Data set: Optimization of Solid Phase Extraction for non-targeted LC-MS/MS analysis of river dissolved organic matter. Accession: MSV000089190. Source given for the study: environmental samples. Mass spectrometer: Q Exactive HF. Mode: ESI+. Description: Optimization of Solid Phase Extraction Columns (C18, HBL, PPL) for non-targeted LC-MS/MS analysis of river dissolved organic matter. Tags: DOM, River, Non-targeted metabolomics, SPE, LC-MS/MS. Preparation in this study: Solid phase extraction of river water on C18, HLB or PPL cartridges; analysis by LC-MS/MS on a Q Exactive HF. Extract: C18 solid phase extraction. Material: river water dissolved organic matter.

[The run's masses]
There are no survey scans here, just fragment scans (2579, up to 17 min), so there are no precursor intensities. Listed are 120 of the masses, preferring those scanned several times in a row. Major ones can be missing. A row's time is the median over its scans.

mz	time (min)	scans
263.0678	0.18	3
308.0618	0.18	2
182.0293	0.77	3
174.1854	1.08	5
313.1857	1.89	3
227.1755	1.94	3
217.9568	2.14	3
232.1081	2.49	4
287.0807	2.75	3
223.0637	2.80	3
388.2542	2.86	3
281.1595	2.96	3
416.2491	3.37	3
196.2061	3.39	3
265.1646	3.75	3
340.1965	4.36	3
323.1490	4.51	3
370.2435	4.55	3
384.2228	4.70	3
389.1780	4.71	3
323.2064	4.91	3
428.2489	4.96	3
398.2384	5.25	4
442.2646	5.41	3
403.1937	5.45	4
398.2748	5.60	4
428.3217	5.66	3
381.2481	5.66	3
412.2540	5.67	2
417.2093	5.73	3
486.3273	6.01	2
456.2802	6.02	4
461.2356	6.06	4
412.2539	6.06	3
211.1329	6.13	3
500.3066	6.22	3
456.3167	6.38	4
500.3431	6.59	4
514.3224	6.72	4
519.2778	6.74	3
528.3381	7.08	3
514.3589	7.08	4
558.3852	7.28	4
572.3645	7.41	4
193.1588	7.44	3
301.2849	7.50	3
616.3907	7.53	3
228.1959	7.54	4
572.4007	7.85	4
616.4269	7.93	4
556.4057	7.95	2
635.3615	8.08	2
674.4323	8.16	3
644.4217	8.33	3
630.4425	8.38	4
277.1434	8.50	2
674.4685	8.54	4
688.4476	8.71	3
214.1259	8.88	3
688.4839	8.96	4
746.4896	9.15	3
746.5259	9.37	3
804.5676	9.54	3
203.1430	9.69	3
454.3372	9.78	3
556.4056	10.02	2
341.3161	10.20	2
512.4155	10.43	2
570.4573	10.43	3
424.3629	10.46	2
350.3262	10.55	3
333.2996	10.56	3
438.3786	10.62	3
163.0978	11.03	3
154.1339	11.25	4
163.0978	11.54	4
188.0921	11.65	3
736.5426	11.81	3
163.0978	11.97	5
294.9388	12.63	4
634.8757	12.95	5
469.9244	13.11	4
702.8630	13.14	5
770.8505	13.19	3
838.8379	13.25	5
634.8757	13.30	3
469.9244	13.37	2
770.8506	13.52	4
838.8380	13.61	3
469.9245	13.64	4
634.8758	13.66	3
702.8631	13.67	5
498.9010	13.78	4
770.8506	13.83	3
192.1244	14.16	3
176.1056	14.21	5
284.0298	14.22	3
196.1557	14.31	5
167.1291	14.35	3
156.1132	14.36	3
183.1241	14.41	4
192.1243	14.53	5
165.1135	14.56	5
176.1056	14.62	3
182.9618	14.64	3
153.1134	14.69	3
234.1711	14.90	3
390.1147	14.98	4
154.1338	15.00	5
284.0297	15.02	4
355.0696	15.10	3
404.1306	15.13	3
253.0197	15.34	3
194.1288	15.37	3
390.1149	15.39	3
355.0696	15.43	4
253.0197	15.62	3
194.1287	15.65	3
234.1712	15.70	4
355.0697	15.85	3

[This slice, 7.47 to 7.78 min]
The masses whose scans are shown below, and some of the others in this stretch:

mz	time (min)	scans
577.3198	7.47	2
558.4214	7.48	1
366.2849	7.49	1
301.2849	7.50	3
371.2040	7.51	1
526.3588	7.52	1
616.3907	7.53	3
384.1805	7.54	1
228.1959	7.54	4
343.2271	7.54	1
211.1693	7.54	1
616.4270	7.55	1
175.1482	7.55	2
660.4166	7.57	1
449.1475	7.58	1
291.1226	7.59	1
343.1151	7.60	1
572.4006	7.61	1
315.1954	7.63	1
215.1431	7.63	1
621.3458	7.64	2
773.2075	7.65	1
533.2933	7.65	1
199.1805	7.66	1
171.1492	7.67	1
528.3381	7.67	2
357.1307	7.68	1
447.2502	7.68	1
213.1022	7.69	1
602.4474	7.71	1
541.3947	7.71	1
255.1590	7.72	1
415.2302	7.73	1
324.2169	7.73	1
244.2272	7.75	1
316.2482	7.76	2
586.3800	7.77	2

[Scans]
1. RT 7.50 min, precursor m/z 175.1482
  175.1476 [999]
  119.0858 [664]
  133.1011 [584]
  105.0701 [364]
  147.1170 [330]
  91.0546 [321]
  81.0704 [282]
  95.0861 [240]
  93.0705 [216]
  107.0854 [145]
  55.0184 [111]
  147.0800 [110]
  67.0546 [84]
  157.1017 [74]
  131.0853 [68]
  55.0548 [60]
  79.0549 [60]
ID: Composition C13H19+; not identified further. Possibly formed in the source.
Peak formulas, by exact mass: 55.0548 C4H7+; 67.0546 C5H7+; 79.0549 C6H7+ (loss of C7H12); 81.0704 C6H9+ (loss of C7H10); 91.0546 C7H7+ (loss of C6H12); 93.0705 C7H9+ (loss of C6H10); 95.0861 C7H11+ (loss of C6H8); 105.0701 C8H9+ (loss of C5H10); 107.0854 C8H11+ (loss of C5H8); 119.0858 C9H11+ (loss of C4H8); 131.0853 C10H11+ (loss of C3H8); 133.1011 C10H13+ (loss of C3H6); 147.1170 C11H15+ (loss of C2H4); 175.1476 C13H19+ (precursor)

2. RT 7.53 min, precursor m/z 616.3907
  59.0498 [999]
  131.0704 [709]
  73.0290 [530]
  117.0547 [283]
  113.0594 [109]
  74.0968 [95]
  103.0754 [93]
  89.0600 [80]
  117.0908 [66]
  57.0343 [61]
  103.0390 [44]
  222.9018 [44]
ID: C28H58NO13+; most likely C28H54O13 as [M+NH4]+. No structure assigned.
Peak formulas, by exact mass: 57.0343 C3H5O+; 59.0498 C3H7O+; 73.0290 C3H5O2+; 89.0600 C4H9O2+; 103.0390 C4H7O3+; 103.0754 C5H11O2+; 113.0594 C6H9O2+; 117.0547 C5H9O3+; 117.0908 C6H13O2+; 131.0704 C6H11O3+
Ranked candidates for C28H54O13 [M+NH4]+: CCOC(=O)CCOCCOCCOCCOCCOCCOCCOCCOCCOCCC(=O)OC(C)(C)C: 0.24; not listed: 0.76

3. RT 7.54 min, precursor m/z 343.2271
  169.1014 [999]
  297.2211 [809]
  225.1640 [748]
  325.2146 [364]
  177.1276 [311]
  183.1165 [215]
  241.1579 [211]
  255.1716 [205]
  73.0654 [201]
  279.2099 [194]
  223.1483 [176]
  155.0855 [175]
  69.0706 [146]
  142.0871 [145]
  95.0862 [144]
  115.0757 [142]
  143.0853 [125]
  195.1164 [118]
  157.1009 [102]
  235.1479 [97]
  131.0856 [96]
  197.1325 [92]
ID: Composition C22H31O3+; not identified further.
Peak formulas, by exact mass: 69.0706 C5H9+; 73.0654 C4H9O+; 95.0862 C7H11+; 115.0757 C6H11O2+; 131.0856 C10H11+; 143.0853 C11H11+; 155.0855 C12H11+; 157.1009 C12H13+; 169.1014 C13H13+; 177.1276 C12H17O+; 183.1165 C14H15+; 195.1164 C15H15+; 197.1325 C15H17+; 223.1483 C17H19+; 225.1640 C17H21+; 297.2211 C21H29O+ (loss of CH2O2)

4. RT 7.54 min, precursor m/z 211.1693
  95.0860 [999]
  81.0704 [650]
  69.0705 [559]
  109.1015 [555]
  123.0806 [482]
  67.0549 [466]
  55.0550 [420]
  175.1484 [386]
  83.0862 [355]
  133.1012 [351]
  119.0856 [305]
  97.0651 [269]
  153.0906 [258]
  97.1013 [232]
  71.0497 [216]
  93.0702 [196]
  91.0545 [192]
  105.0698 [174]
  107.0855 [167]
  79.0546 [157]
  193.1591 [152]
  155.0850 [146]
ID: Likely the lipid FA 13:1;O (C13H24O3, [M+H-H2O]+).
Peak formulas, by exact mass: 55.0550 C4H7+; 67.0549 C5H7+; 69.0705 C5H9+; 71.0497 C4H7O+; 79.0546 C6H7+; 81.0704 C6H9+; 83.0862 C6H11+; 91.0545 C7H7+; 93.0702 C7H9+; 95.0860 C7H11+; 97.0651 C6H9O+; 97.1013 C7H13+; 105.0698 C8H9+; 107.0855 C8H11+; 109.1015 C8H13+; 123.0806 C8H11O+ (loss of C5H12O); 133.1012 C10H13+; 153.0906 C9H13O2+ (loss of C4H10); 175.1484 C13H19+ (loss of 2 H2O); 193.1591 C13H21O+ (loss of H2O)

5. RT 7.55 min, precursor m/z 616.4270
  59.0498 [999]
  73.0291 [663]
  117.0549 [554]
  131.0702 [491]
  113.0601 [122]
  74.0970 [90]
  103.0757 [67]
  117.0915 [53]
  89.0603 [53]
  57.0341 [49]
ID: C29H62NO12+; most likely C29H58O12 as [M+NH4]+. No structure assigned.
Peak formulas, by exact mass: 57.0341 C3H5O+; 59.0498 C3H7O+; 73.0291 C3H5O2+; 89.0603 C4H9O2+; 103.0757 C5H11O2+; 113.0601 C6H9O2+; 117.0549 C5H9O3+; 117.0915 C6H13O2+; 131.0702 C6H11O3+

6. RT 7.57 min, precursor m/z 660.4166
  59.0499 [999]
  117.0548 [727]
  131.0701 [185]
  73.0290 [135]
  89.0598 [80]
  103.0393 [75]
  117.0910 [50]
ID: C30H62NO14+; most likely C30H58O14 as [M+NH4]+. No structure assigned. Likely class: Carboxylic acids and derivatives.
Peak formulas, by exact mass: 59.0499 C3H7O+; 73.0290 C3H5O2+; 89.0598 C4H9O2+; 103.0393 C4H7O3+; 117.0548 C5H9O3+; 117.0910 C6H13O2+; 131.0701 C6H11O3+
Ranked candidates for C30H58O14 [M+NH4]+: CCOC(=O)CCOCCOCCOCCOCCOCCOCCOCCOCCOCCOCCC(=O)OC(C)(C)C: 0.28; CCOC(=O)CCOCCOCCOCCOCCOCCOCCOCCOCCOCCOCCOC1CCCCO1: 0.06; CC(C)(C)OC(=O)COCCOCCOCCOCCOCCOCCOCCOCCOCCOCC(=O)OC(C)(C)C: 0.05; not listed: 0.61

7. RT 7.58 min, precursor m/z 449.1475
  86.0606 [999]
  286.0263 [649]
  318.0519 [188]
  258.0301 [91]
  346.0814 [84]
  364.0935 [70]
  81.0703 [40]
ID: C22H26ClN2O6+; most likely C22H25ClN2O6 as [M+H]+. No structure assigned.
Peak formulas, by exact mass: 81.0703 C6H9+; 86.0606 C4H8NO+; 286.0263 C15H9ClNO3+
Ranked candidates for C22H25ClN2O6 [M+H]+: CCOC(=O)c1c(COCCNC(C)=O)nc(C)c(C(=O)OC)c1-c1ccccc1Cl (in silico): 0.20; not listed: 0.80

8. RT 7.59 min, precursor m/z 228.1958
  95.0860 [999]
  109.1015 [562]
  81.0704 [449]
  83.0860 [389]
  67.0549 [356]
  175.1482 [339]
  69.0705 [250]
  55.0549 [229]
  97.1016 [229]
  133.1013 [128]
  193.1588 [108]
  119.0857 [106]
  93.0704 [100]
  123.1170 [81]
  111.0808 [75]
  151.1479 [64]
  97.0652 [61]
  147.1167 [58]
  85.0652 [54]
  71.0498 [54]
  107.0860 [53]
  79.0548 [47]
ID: Composition C13H26NO2+; not identified further. Likely class: Fatty Acyls.
Peak formulas, by exact mass: 55.0549 C4H7+; 67.0549 C5H7+; 69.0705 C5H9+; 71.0498 C4H7O+; 79.0548 C6H7+; 81.0704 C6H9+; 83.0860 C6H11+; 85.0652 C5H9O+; 93.0704 C7H9+; 95.0860 C7H11+; 97.0652 C6H9O+; 97.1016 C7H13+; 107.0860 C8H11+; 109.1015 C8H13+; 111.0808 C7H11O+; 119.0857 C9H11+; 123.1170 C9H15+; 133.1013 C10H13+; 147.1167 C11H15+; 151.1479 C11H19+ (loss of C2H7NO2); 175.1482 C13H19+ (loss of 2 H2O + NH3); 193.1588 C13H21O+ (loss of H2O + NH3)

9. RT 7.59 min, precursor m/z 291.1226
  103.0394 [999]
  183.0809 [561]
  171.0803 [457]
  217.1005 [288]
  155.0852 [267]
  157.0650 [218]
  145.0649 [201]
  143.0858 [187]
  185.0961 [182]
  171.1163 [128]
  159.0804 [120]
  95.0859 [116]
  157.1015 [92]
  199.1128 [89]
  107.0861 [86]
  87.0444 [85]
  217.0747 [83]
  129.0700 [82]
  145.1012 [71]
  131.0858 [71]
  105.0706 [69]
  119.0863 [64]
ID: C16H19O5+; most likely C16H18O5 as [M+H]+. No structure assigned.
Peak formulas, by exact mass: 87.0444 C4H7O2+; 95.0859 C7H11+; 103.0394 C4H7O3+; 105.0706 C8H9+; 107.0861 C8H11+; 119.0863 C9H11+; 129.0700 C10H9+; 131.0858 C10H11+; 143.0858 C11H11+; 145.0649 C10H9O+; 145.1012 C11H13+; 155.0852 C12H11+; 157.0650 C11H9O+; 157.1015 C12H13+; 159.0804 C11H11O+; 171.0803 C12H11O+; 171.1163 C13H15+; 183.0809 C13H11O+; 185.0961 C13H13O+; 199.1128 C14H15O+ (loss of C2H4O4)

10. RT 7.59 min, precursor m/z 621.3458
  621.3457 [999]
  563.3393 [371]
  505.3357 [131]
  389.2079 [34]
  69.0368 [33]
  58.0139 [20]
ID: Best ion formula, uncertain: C28H54NaO13+.
Peak formulas, by exact mass: 505.3357 C24H50NaO9+; 563.3393 C26H52NaO11+ (loss of C2H2O2); 621.3457 C28H54NaO13+ (precursor)
Ranked candidates for C28H54O13 [M+Na]+: CCCCCCCCOCCOCCOCCOCCOCCOCCOCCOCCOC(=O)COCC(=O)O (in silico): 0.15; not listed: 0.85

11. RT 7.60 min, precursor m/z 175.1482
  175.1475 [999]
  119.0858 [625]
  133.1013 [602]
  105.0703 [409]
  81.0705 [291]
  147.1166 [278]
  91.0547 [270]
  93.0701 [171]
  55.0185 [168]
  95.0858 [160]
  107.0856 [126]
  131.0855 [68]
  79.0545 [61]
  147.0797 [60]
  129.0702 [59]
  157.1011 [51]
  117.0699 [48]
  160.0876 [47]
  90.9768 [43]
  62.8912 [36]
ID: Composition C13H19+; not identified further. Possibly formed in the source.
Peak formulas, by exact mass: 79.0545 C6H7+ (loss of C7H12); 81.0705 C6H9+ (loss of C7H10); 91.0547 C7H7+ (loss of C6H12); 93.0701 C7H9+ (loss of C6H10); 95.0858 C7H11+ (loss of C6H8); 105.0703 C8H9+ (loss of C5H10); 107.0856 C8H11+ (loss of C5H8); 117.0699 C9H9+ (loss of C4H10); 119.0858 C9H11+ (loss of C4H8); 131.0855 C10H11+ (loss of C3H8); 133.1013 C10H13+ (loss of C3H6); 147.1166 C11H15+ (loss of C2H4); 175.1475 C13H19+ (precursor)

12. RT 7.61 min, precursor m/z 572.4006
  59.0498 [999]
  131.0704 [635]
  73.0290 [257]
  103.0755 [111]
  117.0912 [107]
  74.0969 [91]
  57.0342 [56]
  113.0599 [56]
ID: C27H58NO11+; most likely C27H54O11 as [M+NH4]+. No structure assigned.
Peak formulas, by exact mass: 57.0342 C3H5O+; 59.0498 C3H7O+; 73.0290 C3H5O2+; 103.0755 C5H11O2+; 113.0599 C6H9O2+; 117.0912 C6H13O2+; 131.0704 C6H11O3+
Ranked candidates for C27H54O11 [M+NH4]+: CC(O)COC(C)COC(C)COC(C)COC(C)COC(C)COC(C)COC(C)COC(C)C(=O)O (in silico): 0.10; CC(O)COC(C)COC(C)COC(C)C(=O)OC(C)COC(C)COC(C)COC(C)COC(C)CO: 0.08; CC(O)COC(C)COC(C)COC(C)COC(C)COC(C)COC(C)COC(C)COCCC(=O)O: 0.07; not listed: 0.75

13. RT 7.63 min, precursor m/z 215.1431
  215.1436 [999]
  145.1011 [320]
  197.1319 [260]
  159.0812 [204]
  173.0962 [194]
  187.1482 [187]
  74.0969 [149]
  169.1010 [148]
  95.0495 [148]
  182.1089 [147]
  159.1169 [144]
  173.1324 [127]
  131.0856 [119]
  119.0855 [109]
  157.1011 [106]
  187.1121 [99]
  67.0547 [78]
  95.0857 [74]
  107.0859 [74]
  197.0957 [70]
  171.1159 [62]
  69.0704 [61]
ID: Composition C15H19O+; not identified further.
Peak formulas, by exact mass: 67.0547 C5H7+; 69.0704 C5H9+; 95.0495 C6H7O+; 95.0857 C7H11+; 107.0859 C8H11+; 119.0855 C9H11+ (loss of C6H8O); 131.0856 C10H11+ (loss of C5H8O); 145.1011 C11H13+ (loss of C4H6O); 157.1011 C12H13+ (loss of C3H6O); 159.0812 C11H11O+ (loss of C4H8); 159.1169 C12H15+ (loss of C3H4O); 169.1010 C13H13+ (loss of C2H6O); 173.0962 C12H13O+ (loss of C3H6); 173.1324 C13H17+ (loss of C2H2O); 182.1089 C14H14+•; 187.1121 C13H15O+ (loss of C2H4); 187.1482 C14H19+ (loss of CO); 197.1319 C15H17+ (loss of H2O); 215.1436 C15H19O+ (precursor)

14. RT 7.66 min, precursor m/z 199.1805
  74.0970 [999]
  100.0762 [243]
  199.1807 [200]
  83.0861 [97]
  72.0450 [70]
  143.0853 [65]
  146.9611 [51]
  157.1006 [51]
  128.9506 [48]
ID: C11H23N2O+; most likely C11H22N2O as [M+H]+. No structure assigned. Likely class: Organic carbonic acids and derivatives.
Peak formulas, by exact mass: 72.0450 C3H6NO+; 74.0970 C4H12N+; 83.0861 C6H11+; 100.0762 C5H10NO+ (loss of C6H13N); 199.1807 C11H23N2O+ (precursor)
Ranked candidates for C11H22N2O [M+H]+: 3-cyclohexyl-1,1-diethylurea, CCN(CC)C(=O)NC1CCCCC1: 0.20; not listed: 0.80

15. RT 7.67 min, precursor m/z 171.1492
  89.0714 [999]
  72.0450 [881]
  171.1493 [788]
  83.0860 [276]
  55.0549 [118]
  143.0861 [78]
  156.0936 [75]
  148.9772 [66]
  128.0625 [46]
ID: C9H19N2O+; most likely C9H18N2O as [M+H]+. No structure assigned.
Peak formulas, by exact mass: 55.0549 C4H7+; 72.0450 C3H6NO+ (loss of C6H13N); 83.0860 C6H11+ (loss of C3H8N2O); 89.0714 C3H9N2O+ (loss of C6H10); 171.1493 C9H19N2O+ (precursor)
Ranked candidates for C9H18N2O [M+H]+: 3-Cyclohexyl-1,1-dimethylurea, CN(C)C(=O)NC1CCCCC1: 0.24; not listed: 0.76

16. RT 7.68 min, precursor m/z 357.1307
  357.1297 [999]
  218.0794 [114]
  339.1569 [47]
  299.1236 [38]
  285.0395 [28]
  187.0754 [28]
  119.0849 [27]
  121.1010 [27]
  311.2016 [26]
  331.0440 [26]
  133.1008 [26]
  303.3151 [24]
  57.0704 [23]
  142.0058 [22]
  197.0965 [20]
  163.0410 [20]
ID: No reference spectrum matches. No formula scored well. Small ions: 133.1008 C10H13+, 121.1010 C9H13+, 57.0704 C4H9+.

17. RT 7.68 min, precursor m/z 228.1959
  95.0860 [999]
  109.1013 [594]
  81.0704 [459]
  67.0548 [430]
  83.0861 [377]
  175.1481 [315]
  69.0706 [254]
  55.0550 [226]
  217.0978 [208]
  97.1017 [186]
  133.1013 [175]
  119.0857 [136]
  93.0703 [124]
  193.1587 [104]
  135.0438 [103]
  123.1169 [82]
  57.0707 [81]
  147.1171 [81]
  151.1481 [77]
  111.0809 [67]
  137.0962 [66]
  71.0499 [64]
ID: Composition C13H26NO2+; not identified further.
Peak formulas, by exact mass: 55.0550 C4H7+; 57.0707 C4H9+; 67.0548 C5H7+; 69.0706 C5H9+; 71.0499 C4H7O+; 81.0704 C6H9+; 83.0861 C6H11+; 93.0703 C7H9+; 95.0860 C7H11+; 97.1017 C7H13+; 109.1013 C8H13+; 111.0809 C7H11O+; 119.0857 C9H11+; 123.1169 C9H15+; 133.1013 C10H13+; 147.1171 C11H15+; 151.1481 C11H19+ (loss of C2H7NO2); 175.1481 C13H19+ (loss of 2 H2O + NH3); 193.1587 C13H21O+ (loss of H2O + NH3)

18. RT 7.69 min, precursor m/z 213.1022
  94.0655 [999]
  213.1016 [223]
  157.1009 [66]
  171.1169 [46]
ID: [M+H]+ of C13H12N2O: 1,3-Diphenylurea, O=C(Nc1ccccc1)Nc1ccccc1. Likely class: Benzene and substituted derivatives.
Peak formulas, by exact mass: 94.0655 C6H8N+ (piece *Nc1ccccc1); 157.1009 C12H13+ (loss of CN2O); 213.1016 C13H13N2O+ (precursor)
Ranked candidates for C13H12N2O [M+H]+: 1,3-Diphenylurea, O=C(Nc1ccccc1)Nc1ccccc1: 0.96; not listed: 0.04

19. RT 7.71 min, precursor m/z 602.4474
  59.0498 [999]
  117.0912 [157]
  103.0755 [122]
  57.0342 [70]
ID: C29H64NO11+; most likely C29H60O11 as [M+NH4]+. No structure assigned. Likely class: Organooxygen compounds.
Peak formulas, by exact mass: 57.0342 C3H5O+; 59.0498 C3H7O+; 103.0755 C5H11O2+; 117.0912 C6H13O2+
Ranked candidates for C29H60O11 [M+NH4]+: CC(O)COC(C)COC(C)COC(C)COC(C)COC(C)COC(C)COC(C)COC(C)COCCO (in silico): 0.13; CC(CO)OCC(C)OCC(C)OCC(C)OCC(C)OCC(C)OCC(C)OCC(C)OCC(C)OCCO (in silico): 0.09; CCOCC(O)COC(C)COC(C)COC(C)COC(C)COC(C)COC(C)COC(C)COC(C)CO: 0.04; not listed: 0.74

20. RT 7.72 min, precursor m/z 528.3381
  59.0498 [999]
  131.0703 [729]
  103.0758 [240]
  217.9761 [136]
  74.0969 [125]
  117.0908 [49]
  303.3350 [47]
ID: C24H50NO11+; most likely C24H46O11 as [M+NH4]+. No structure assigned.
Peak formulas, by exact mass: 59.0498 C3H7O+; 103.0758 C5H11O2+; 117.0908 C6H13O2+; 131.0703 C6H11O3+

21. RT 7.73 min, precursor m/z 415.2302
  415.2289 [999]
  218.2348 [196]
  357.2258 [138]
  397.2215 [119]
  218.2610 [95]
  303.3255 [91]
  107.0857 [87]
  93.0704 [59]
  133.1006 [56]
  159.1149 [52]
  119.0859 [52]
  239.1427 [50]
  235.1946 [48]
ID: Best ion formula, uncertain: C19H36NaO8+. This ion alone may not settle the call.

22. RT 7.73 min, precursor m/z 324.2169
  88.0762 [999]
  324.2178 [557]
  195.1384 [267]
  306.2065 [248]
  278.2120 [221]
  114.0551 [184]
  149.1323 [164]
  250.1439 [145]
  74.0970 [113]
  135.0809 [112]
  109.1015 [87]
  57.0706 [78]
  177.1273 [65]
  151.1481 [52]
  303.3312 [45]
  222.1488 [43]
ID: Composition C18H30NO4+; not identified further.
Peak formulas, by exact mass: 57.0706 C4H9+; 74.0970 C4H12N+; 88.0762 C4H10NO+; 109.1015 C8H13+; 114.0551 C5H8NO2+; 135.0809 C9H11O+; 149.1323 C11H17+; 151.1481 C11H19+; 177.1273 C12H17O+; 195.1384 C12H19O2+; 222.1488 C13H20NO2+; 250.1439 C14H20NO3+ (loss of C4H10O); 278.2120 C17H28NO2+ (loss of CH2O2); 306.2065 C18H28NO3+ (loss of H2O); 324.2178 C18H30NO4+ (precursor)

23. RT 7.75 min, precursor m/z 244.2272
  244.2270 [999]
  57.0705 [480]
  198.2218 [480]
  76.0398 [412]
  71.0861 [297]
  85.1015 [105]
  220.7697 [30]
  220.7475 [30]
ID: C14H29NO2, [M+H]+, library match (level 2). SMILES CCCCCCCCCCCCNCC(=O)O Chain, branch and double-bond positions are not determined.
Peak formulas, by exact mass: 57.0705 C4H9+; 71.0861 C5H11+; 76.0398 C2H6NO2+; 85.1015 C6H13+; 198.2218 C13H28N+ (loss of CH2O2); 244.2270 C14H30NO2+ (precursor)

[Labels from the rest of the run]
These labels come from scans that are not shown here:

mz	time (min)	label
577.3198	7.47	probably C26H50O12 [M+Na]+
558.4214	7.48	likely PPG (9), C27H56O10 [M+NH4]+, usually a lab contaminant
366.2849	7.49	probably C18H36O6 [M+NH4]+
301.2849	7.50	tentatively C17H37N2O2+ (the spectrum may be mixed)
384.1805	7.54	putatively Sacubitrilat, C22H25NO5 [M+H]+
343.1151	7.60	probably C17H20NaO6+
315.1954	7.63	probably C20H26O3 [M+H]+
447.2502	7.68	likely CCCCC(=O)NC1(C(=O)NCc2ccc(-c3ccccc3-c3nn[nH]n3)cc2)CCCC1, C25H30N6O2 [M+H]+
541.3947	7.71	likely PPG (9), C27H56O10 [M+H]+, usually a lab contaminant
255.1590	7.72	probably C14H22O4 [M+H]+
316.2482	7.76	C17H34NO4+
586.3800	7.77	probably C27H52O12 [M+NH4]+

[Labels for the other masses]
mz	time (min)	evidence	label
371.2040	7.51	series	probably a PEG-type polymer or detergent, one of a series with steps of C2H4O
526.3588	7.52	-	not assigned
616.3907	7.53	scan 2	probably C28H54O13 [M+NH4]+
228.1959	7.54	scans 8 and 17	C13H26NO2+
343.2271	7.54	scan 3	C22H31O3+
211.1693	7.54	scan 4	likely FA 13:1;O, C13H24O3 [M+H-H2O]+
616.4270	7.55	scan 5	probably C29H58O12 [M+NH4]+
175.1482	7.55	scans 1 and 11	C13H19+
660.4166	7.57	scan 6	probably C30H58O14 [M+NH4]+
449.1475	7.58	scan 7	probably C22H25ClN2O6 [M+H]+
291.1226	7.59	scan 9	probably C16H18O5 [M+H]+
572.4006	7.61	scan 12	probably C27H54O11 [M+NH4]+
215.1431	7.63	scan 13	C15H19O+
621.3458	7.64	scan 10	tentatively C28H54NaO13+
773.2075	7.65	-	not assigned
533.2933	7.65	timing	probably [M+Na]+ of the molecule that gives 528.3381 (C24H46O11)
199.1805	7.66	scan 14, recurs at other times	probably C11H22N2O [M+H]+ (perhaps background, or a peak's tail)
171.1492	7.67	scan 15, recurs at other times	probably C9H18N2O [M+H]+ (perhaps background, or a peak's tail)
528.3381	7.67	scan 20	probably C24H46O11 [M+NH4]+
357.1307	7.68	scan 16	not assigned
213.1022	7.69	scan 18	1,3-Diphenylurea, C13H12N2O [M+H]+, usually a lab contaminant
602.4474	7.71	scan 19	probably C29H60O11 [M+NH4]+
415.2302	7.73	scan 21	tentatively C19H36NaO8+, in a PEG-type series, so probably a contaminant
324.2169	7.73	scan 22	C18H30NO4+
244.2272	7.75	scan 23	putatively CCCCCCCCCCCCNCC(=O)O or an isomer, C14H29NO2 [M+H]+, usually a lab contaminant

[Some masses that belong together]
- At 7.67 min, 2 masses probably come from one molecule, C24H46O11: 528.3381 [M+NH4]+ and 533.2933 [M+Na]+.